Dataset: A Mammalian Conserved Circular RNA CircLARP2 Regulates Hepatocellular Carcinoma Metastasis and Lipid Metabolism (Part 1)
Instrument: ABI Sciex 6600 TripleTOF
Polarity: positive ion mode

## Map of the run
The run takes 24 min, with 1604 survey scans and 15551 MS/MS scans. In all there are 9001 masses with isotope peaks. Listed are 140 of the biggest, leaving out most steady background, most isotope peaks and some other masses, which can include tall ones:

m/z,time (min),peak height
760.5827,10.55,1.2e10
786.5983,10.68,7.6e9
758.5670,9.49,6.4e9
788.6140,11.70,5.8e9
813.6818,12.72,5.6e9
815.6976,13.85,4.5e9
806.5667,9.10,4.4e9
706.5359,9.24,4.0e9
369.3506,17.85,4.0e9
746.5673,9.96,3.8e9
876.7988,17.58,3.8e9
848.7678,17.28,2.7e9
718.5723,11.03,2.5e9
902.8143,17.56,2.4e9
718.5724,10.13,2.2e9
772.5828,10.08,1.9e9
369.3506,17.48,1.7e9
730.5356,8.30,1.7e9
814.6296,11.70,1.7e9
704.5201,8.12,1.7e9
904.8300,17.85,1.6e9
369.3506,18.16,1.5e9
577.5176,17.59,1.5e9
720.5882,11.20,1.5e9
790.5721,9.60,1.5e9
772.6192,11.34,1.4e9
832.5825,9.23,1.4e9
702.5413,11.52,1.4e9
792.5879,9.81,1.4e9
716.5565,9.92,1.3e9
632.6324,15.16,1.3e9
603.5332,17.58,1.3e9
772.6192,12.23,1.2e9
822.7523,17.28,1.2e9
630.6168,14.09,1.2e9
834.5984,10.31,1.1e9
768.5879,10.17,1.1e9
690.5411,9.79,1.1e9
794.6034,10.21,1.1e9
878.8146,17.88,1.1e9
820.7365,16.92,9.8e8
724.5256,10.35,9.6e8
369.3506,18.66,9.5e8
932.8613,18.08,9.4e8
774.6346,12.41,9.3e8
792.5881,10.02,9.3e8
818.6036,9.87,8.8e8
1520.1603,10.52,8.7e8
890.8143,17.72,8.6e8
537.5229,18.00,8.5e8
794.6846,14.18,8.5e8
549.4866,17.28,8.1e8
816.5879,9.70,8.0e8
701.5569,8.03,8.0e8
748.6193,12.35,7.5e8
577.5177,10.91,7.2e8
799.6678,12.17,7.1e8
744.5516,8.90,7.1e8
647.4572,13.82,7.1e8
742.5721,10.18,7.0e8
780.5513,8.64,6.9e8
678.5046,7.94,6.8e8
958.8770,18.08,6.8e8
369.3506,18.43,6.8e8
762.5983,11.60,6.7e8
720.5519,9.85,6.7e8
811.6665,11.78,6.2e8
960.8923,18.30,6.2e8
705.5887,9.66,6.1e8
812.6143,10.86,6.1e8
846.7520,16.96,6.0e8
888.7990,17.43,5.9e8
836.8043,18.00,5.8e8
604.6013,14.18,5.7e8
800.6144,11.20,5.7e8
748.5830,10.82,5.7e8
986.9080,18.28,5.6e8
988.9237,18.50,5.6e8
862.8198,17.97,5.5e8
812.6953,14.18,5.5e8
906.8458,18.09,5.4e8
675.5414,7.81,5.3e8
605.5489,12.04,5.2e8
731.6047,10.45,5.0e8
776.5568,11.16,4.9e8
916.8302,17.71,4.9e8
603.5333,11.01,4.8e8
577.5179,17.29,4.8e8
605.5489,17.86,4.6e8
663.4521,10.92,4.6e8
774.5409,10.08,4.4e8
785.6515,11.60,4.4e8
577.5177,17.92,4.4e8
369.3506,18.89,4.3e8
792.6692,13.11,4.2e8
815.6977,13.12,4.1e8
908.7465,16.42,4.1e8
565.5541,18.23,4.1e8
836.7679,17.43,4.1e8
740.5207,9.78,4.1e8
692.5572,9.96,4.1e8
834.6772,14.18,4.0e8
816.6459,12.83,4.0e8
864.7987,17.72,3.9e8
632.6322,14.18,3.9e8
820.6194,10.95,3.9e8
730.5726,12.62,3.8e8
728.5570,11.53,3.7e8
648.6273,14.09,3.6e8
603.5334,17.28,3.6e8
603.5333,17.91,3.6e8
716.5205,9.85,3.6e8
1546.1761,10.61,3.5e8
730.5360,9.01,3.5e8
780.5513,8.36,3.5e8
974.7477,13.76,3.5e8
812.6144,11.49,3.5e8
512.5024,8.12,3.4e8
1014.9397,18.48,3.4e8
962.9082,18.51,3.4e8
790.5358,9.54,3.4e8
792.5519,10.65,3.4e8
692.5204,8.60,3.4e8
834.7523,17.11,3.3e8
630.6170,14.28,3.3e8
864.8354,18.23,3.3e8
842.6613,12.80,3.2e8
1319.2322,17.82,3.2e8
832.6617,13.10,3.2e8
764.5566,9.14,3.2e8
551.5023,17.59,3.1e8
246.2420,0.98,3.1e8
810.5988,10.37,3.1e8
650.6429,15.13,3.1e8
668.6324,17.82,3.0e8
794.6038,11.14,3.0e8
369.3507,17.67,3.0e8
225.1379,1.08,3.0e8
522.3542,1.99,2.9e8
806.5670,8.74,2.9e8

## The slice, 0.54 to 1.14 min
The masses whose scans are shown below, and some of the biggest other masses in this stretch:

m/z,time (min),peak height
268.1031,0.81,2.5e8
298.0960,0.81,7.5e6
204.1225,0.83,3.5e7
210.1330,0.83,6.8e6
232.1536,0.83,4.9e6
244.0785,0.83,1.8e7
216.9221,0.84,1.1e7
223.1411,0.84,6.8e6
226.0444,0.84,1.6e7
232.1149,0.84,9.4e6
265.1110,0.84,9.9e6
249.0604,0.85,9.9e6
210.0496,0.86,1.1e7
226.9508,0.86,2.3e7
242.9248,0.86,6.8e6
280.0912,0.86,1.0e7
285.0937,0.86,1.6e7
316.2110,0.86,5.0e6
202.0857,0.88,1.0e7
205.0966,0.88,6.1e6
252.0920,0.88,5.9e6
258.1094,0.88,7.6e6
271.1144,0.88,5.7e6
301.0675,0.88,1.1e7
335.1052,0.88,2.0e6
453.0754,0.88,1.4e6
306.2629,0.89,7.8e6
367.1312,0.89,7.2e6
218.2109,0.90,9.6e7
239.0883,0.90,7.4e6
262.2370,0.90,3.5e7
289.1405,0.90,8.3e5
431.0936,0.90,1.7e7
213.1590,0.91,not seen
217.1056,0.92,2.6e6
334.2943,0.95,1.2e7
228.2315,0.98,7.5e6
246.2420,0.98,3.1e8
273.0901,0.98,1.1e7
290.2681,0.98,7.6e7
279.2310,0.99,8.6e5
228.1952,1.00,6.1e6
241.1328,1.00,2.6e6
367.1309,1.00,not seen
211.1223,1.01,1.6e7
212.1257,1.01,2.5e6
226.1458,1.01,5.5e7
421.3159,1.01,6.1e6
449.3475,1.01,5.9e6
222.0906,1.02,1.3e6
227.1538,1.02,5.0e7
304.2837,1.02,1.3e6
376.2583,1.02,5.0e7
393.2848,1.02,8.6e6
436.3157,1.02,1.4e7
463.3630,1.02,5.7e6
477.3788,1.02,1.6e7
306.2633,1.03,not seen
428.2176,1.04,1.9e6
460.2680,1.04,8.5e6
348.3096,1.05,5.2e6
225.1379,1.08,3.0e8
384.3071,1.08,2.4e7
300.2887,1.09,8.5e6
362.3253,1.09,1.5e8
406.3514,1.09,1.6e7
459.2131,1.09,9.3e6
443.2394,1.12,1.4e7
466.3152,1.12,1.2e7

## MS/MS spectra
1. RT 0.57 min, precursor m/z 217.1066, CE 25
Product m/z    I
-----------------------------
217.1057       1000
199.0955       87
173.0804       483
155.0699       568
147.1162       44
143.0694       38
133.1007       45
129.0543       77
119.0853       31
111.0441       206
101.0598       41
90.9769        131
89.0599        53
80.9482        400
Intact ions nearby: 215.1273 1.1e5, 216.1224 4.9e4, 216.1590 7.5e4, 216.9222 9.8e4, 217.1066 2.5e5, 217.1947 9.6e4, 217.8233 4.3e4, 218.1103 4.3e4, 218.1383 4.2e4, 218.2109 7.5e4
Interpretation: Losses from the precursor: H2O to 199.0955. Fragments with one fitting formula: 155.0699 C8H11O3+, 129.0543 C6H9O3+, 111.0441 C6H7O2+, 101.0598 C5H9O2+, 89.0599 C4H9O2+. No formula scored well. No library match.

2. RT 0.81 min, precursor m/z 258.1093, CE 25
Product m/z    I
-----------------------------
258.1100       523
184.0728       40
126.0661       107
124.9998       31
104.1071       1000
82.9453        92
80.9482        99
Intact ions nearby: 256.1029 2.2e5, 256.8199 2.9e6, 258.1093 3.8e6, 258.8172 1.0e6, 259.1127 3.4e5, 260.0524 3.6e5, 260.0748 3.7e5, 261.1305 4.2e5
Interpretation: Ion formula C8H21NO6P+; adduct and structure open.

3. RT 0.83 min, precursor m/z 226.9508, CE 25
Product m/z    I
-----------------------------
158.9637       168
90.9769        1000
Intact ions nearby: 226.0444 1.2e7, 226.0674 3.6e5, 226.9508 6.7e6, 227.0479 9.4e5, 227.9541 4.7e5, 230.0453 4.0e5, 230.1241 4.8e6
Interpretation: Likely salt cluster ion.

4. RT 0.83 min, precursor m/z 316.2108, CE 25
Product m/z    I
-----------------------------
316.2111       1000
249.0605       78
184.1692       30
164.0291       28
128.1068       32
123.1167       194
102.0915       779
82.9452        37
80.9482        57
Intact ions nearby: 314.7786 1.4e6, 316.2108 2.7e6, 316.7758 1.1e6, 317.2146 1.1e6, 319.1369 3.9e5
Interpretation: Ion C16H30NO5+, likely [M+H]+ of C16H29NO5; structure open. Likely class: Fatty Acyls.
Chance of each structure for C16H29NO5 [M+H]+: COC(=O)CCC(=O)OCCN1C(C)(C)CC(O)CC1(C)C: 0.11; CC1(C)CC(OC(=O)CCCC(=O)O)CC(C)(C)N1CCO (in silico): 0.03; COC(=O)CCC(=O)OC1CC(C)(C)N(CCO)C(C)(C)C1 (in silico): 0.03; not listed: 0.83

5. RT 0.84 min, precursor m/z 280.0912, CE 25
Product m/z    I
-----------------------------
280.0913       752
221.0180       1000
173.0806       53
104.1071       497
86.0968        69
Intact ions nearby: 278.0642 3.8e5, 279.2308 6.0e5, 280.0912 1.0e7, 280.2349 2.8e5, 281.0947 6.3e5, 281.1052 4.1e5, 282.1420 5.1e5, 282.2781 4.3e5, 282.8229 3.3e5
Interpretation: C8H20NO6P, seen as [M+Na]+; assigned to Glycero-3-phosphocholine, C[N+](C)(C)CCOP(=O)([O-])OCC(O)CO. Likely class: Glycerophospholipids.
Chance of each structure for C8H20NO6P [M+Na]+: Glycero-3-phosphocholine, C[N+](C)(C)CCOP(=O)([O-])OCC(O)CO: 0.98; not listed: 0.02

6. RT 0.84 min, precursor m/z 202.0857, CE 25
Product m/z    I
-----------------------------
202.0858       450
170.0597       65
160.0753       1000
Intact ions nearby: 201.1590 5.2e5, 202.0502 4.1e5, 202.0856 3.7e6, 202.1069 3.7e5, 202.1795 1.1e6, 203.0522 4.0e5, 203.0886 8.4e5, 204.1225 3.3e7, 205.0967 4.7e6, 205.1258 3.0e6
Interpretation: Ion formula C12H12NO2+; adduct and structure open. Likely class: Indoles and derivatives. Possibly formed in the source.

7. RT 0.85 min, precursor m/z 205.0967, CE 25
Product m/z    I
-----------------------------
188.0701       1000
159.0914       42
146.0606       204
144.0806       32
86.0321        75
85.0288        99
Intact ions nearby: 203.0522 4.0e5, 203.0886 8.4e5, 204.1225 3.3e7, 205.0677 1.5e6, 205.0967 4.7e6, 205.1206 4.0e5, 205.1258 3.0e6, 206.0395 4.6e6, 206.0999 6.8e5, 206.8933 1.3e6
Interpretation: Putatively Tryptophan (C11H12N2O2, [M+H]+): NC(Cc1c[nH]c2ccccc12)C(=O)O Could also be O=C(O)CNCc1c[nH]c2ccccc12. Class: Indoles and derivatives.

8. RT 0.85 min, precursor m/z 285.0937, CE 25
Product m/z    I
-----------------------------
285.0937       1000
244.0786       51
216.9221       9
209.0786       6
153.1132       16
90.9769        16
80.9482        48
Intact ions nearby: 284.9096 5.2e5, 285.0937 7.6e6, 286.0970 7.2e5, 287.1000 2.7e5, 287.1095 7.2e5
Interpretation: Ion formula C11H18NaO7+; adduct and structure open. Another ion of the same compound would help confirm this.

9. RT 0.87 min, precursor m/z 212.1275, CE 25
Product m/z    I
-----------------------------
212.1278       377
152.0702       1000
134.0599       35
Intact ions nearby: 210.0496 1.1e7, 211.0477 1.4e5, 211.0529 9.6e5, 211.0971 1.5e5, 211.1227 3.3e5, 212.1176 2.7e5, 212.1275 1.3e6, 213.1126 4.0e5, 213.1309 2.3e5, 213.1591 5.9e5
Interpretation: Ion formula C11H18NO3+; adduct and structure open.

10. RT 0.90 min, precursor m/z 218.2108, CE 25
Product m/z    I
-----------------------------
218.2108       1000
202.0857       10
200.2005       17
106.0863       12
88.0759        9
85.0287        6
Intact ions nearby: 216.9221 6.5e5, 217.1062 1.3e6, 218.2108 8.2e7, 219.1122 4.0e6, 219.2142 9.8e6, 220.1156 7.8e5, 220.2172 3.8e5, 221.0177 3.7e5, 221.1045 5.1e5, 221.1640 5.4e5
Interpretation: Ion formula C12H28NO2+; adduct and structure open.

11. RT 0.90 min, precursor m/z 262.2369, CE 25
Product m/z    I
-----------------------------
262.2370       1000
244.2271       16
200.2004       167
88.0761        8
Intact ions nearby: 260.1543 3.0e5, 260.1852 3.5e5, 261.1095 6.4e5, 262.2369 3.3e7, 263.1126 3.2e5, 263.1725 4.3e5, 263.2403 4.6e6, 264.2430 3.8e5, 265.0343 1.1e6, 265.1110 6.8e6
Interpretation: Ion C14H32NO3+, likely [M+H]+ of C14H31NO3; structure open.
Chance of each structure for C14H31NO3 [M+H]+: 2-[2-(2-hydroxyethoxy)ethyl-octylamino]ethanol, CCCCCCCCN(CCO)CCOCCO: 0.49; not listed: 0.51

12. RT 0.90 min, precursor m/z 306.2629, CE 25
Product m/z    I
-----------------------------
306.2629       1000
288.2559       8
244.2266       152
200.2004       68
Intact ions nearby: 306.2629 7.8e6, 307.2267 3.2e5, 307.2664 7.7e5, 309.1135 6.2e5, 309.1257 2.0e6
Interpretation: Ion C16H36NO4+, likely [M+H]+ of C16H35NO4; structure open.
Chance of each structure for C16H35NO4 [M+H]+: 2-[2-[2-(2-hydroxyethoxy)ethyl-octylamino]ethoxy]ethanol, CCCCCCCCN(CCOCCO)CCOCCO: 0.26; OCCCCCCCCCCN(CCO)CCOCCO (in silico): 0.10; not listed: 0.64

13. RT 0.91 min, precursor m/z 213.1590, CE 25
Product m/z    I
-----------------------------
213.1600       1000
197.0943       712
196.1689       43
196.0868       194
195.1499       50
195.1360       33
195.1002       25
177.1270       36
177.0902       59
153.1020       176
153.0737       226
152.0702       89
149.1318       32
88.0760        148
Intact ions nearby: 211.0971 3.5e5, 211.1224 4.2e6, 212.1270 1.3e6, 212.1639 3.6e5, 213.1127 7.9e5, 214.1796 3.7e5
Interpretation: Best ion formula, uncertain: C11H21N2O2+. The call may need more than this one scan.

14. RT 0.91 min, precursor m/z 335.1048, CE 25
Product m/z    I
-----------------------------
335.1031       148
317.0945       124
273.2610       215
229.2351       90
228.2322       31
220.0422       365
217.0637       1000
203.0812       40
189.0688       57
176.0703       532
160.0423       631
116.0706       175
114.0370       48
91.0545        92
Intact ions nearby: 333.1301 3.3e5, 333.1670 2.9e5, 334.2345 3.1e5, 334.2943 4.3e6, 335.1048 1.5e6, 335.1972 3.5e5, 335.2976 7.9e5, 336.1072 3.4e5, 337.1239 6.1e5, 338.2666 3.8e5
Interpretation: C16H18N2O4S, [M+H]+: Penicillin G or an isomer (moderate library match). C1(C(=O)O)N2C(=O)C(N=C(O)Cc3ccccc3)C2SC1(C)C

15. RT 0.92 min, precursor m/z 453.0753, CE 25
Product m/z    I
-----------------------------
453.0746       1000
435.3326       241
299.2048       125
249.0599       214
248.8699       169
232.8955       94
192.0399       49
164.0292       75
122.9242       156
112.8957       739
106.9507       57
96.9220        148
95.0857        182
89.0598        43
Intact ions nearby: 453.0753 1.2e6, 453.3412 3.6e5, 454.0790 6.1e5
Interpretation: Fragments with one fitting formula: 95.0857 C7H11+, 89.0598 C4H9O2+. No formula scored well. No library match.

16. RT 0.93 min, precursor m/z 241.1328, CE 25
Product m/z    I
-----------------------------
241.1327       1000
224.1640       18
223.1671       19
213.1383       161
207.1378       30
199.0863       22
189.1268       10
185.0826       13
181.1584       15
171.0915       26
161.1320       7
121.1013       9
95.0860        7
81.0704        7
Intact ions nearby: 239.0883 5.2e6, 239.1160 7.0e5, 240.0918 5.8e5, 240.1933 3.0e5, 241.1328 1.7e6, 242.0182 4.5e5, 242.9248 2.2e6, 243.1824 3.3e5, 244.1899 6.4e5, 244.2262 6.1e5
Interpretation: Ion formula C15H17N2O+; adduct and structure open.

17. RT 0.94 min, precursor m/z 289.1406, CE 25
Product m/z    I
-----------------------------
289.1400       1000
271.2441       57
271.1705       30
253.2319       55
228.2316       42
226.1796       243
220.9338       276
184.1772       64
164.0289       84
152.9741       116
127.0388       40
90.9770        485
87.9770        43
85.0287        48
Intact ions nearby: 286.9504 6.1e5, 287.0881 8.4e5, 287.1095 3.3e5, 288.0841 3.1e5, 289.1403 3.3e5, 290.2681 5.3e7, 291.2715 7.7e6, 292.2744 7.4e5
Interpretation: Best ion formula, uncertain: C15H22NaO4+. Another ion of the same compound would help confirm this.

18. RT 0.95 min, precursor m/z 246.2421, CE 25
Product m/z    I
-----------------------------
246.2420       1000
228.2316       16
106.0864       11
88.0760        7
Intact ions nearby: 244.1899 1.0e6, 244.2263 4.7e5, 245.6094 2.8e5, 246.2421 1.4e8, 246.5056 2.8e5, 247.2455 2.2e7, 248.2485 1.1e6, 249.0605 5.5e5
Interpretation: Ion formula C14H32NO2+; adduct and structure open. Likely class: Fatty Acyls.

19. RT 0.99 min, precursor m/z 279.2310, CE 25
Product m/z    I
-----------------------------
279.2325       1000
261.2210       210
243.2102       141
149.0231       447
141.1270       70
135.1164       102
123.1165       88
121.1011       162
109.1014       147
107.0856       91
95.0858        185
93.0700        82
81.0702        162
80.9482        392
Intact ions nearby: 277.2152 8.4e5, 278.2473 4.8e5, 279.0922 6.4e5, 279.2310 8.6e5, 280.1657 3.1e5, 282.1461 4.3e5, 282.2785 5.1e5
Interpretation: Losses from the precursor: H2O to 261.2210, 2 H2O to 243.2102. Ion formula C18H31O2+; adduct and structure open. Likely class: Fatty Acyls.

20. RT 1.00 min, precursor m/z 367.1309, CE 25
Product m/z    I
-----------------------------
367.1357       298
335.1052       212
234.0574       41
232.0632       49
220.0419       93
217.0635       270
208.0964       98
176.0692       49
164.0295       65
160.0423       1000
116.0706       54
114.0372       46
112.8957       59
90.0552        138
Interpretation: Losses from the precursor: CH4O to 335.1052. Tentatively COC(=O)C(NC(=O)Cc1ccccc1)C1NC(C(=O)O)C(C)(C)S1 (C17H22N2O5S, [M+H]+). This scan alone may not settle the call.
Chance of each structure for C17H22N2O5S [M+H]+: COC(=O)C(NC(=O)Cc1ccccc1)C1NC(C(=O)O)C(C)(C)S1: 0.66; not listed: 0.34

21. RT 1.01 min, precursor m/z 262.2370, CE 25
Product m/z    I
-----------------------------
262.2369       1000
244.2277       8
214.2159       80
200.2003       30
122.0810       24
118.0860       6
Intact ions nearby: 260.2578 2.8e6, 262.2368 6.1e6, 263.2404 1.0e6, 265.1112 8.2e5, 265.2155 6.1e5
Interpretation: Losses from the precursor: H2O to 244.2277. Ion C14H32NO3+, likely [M+H]+ of C14H31NO3; structure open.
Chance of each structure for C14H31NO3 [M+H]+: N,N-bis(2-hydroxyethyl)decan-1-amine oxide, CCCCCCCCCC[N+]([O-])(CCO)CCO: 0.49; not listed: 0.51

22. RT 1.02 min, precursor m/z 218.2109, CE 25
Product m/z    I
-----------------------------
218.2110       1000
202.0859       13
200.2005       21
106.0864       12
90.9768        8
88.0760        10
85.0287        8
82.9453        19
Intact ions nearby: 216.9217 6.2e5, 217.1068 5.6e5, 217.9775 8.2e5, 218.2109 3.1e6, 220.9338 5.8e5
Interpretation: Losses from the precursor: H2O to 200.2005. Ion formula C12H28NO2+; adduct and structure open.

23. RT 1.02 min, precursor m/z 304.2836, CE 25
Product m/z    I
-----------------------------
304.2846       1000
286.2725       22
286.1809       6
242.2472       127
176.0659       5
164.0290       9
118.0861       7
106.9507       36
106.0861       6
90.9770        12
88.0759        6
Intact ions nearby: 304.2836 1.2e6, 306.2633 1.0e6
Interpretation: Best ion formula, uncertain: C17H38NO3+. This scan alone may not settle the call.

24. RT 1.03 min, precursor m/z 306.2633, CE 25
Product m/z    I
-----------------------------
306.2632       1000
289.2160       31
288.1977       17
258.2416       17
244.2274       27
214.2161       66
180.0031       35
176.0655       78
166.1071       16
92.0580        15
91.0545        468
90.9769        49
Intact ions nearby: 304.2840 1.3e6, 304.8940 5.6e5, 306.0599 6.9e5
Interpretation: Ion C16H36NO4+, likely [M+H]+ of C16H35NO4; structure open. This scan alone may not settle the call.
Chance of each structure for C16H35NO4 [M+H]+: 2-[2-[2-(2-hydroxyethoxy)ethyl-octylamino]ethoxy]ethanol, CCCCCCCCN(CCOCCO)CCOCCO: 0.24; OCCCCCCCCCCN(CCO)CCOCCO (in silico): 0.09; not listed: 0.67

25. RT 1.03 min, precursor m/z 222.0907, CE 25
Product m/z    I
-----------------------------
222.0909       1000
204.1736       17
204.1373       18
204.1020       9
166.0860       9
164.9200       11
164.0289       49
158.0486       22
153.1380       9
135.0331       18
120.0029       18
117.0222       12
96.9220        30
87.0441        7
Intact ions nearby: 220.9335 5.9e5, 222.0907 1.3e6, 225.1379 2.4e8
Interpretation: Fragments with one fitting formula: 87.0441 C4H7O2+. No formula scored well. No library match.

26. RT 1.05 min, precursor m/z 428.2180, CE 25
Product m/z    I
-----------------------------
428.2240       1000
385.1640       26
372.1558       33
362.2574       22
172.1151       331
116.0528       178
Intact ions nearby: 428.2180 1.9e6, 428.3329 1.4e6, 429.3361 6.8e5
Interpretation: Losses from the precursor: C4H8 to 372.1558. Candidate ion formulas, none certain: C24H34N3S2+, score 0.43. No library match.

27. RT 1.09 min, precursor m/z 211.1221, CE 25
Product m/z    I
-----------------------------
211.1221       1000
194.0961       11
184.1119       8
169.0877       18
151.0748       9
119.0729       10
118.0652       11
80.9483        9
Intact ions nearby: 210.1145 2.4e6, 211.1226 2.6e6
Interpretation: Losses from the precursor: NH3 to 194.0961, HCN to 184.1119. Ion C14H15N2+, likely [M+H]+ of C14H14N2; structure open.
Chance of each structure for C14H14N2 [M+H]+: 4-[(E)-2-(4-aminophenyl)ethenyl]aniline, Nc1ccc(C=Cc2ccc(N)cc2)cc1: 0.25; not listed: 0.75

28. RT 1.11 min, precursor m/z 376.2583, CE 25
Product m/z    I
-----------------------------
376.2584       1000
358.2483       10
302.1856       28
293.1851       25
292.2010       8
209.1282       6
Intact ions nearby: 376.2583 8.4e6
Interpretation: Losses from the precursor: H2O to 358.2483. [M+H]+ of C21H33N3O3, probably CC(C)(C)C(=O)Nc1cc(NC(=O)C(C)(C)C)cc(NC(=O)C(C)(C)C)c1. Likely class: Benzene and substituted derivatives.
Chance of each structure for C21H33N3O3 [M+H]+: CC(C)(C)C(=O)Nc1cc(NC(=O)C(C)(C)C)cc(NC(=O)C(C)(C)C)c1: 0.75; not listed: 0.25

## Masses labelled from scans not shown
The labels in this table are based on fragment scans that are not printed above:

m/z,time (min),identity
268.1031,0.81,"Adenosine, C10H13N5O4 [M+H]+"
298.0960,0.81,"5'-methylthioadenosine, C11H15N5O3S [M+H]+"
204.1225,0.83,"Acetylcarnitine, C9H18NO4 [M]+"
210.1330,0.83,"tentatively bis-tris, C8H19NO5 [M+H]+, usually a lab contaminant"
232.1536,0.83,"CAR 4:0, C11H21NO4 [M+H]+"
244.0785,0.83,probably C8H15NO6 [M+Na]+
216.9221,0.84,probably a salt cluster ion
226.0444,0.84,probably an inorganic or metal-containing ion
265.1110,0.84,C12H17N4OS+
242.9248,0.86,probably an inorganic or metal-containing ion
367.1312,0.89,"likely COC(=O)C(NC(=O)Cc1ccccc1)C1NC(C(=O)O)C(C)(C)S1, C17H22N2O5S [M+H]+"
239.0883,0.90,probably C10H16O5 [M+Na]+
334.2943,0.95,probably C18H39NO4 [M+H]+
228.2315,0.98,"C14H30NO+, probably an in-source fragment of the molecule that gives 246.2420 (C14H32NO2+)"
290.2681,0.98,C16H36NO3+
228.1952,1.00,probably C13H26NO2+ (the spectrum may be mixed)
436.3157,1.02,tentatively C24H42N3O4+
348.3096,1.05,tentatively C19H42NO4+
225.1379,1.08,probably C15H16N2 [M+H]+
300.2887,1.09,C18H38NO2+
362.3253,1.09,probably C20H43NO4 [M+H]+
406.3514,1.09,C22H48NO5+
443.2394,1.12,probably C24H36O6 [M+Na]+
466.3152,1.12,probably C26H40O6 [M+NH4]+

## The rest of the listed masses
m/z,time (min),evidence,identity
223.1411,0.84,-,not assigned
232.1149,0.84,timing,"probably [M+Na]+ of the molecule that gives 210.1330 (tentatively bis-tris), usually a lab contaminant"
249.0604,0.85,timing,probably [M+2Na-H]+ of the molecule that gives 205.0966 (putatively Tryptophan or an isomer)
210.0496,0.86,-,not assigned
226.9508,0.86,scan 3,probably a salt cluster ion
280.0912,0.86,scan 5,"Glycero-3-phosphocholine, C8H20NO6P [M+Na]+"
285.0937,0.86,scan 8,probably C11H18NaO7+
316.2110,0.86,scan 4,probably C16H29NO5 [M+H]+
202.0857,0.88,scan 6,C12H12NO2+
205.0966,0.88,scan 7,"putatively Tryptophan or an isomer, C11H12N2O2 [M+H]+"
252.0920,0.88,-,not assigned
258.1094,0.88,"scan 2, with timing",probably [M+H]+ of the molecule that gives 280.0912 (Glycero-3-phosphocholine)
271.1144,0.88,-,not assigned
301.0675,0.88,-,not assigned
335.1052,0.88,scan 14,"tentatively Penicillin G or an isomer, C16H18N2O4S [M+H]+"
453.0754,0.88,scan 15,not assigned
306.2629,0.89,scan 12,probably C16H35NO4 [M+H]+
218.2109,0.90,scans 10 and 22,C12H28NO2+
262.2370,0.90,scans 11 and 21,probably C14H31NO3 [M+H]+
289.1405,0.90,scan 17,tentatively C15H22NaO4+
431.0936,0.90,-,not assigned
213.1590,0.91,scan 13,"tentatively C11H21N2O2+ (not in the survey scan, so doubtful)"
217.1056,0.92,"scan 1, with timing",probably [M+H]+ of the molecule that gives 239.0883 (C10H16O5)
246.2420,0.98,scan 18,C14H32NO2+
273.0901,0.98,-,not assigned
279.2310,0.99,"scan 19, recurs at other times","C18H31O2+ (perhaps background, or a peak's tail)"
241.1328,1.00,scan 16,C15H17N2O+
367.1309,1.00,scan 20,"tentatively COC(=O)C(NC(=O)Cc1ccccc1)C1NC(C(=O)O)C(C)(C)S1, C17H22N2O5S [M+H]+ (not in the survey scan, so doubtful)"
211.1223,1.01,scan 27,probably C14H14N2 [M+H]+
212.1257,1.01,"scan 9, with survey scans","probably an isotope peak of 211.1223, and not the ion that its scan alone suggests"
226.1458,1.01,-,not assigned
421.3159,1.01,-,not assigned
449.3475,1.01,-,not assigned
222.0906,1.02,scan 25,not assigned
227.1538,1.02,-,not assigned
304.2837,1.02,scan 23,tentatively C17H38NO3+
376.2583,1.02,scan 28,"likely CC(C)(C)C(=O)Nc1cc(NC(=O)C(C)(C)C)cc(NC(=O)C(C)(C)C)c1, C21H33N3O3 [M+H]+, usually a lab contaminant"
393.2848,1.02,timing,"probably [M+NH4]+ of the molecule that gives 376.2583 (C21H33N3O3), usually a lab contaminant"
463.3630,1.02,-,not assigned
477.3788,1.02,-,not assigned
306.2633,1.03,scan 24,"probably C16H35NO4 [M+H]+ (not in the survey scan, so doubtful)"
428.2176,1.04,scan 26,not assigned
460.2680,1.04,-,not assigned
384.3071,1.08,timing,probably [M+Na]+ of the molecule that gives 362.3253 (C20H43NO4)
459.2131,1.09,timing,probably [M+K]+ of the molecule that gives 443.2394 (C24H36O6)

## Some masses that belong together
- At 0.83 min, 2 masses probably come from one molecule, tentatively bis-tris (C8H19NO5), usually a lab contaminant: 210.1330 [M+H]+ and 232.1149 [M+Na]+.
- At 0.86 min, 2 masses probably come from one molecule, Glycero-3-phosphocholine (C8H20NO6P): 280.0912 [M+Na]+ and 258.1094 [M+H]+.
- At 0.88 min, 2 masses probably come from one molecule, putatively Tryptophan or an isomer (C11H12N2O2): 205.0966 [M+H]+ and 249.0604 [M+2Na-H]+.
- At 0.90 min, 2 masses probably come from one molecule, C10H16O5: 239.0883 [M+Na]+ and 217.1056 [M+H]+.
- At 1.02 min, 2 masses probably come from one molecule, likely CC(C)(C)C(=O)Nc1cc(NC(=O)C(C)(C)C)cc(NC(=O)C(C)(C)C)c1 (C21H33N3O3), usually a lab contaminant: 376.2583 [M+H]+ and 393.2848 [M+NH4]+.
- At 1.09 min, 2 masses probably come from one molecule, C20H43NO4: 362.3253 [M+H]+ and 384.3071 [M+Na]+.
- At 1.12 min, 2 masses probably come from one molecule, C24H36O6: 443.2394 [M+Na]+ and 459.2131 [M+K]+.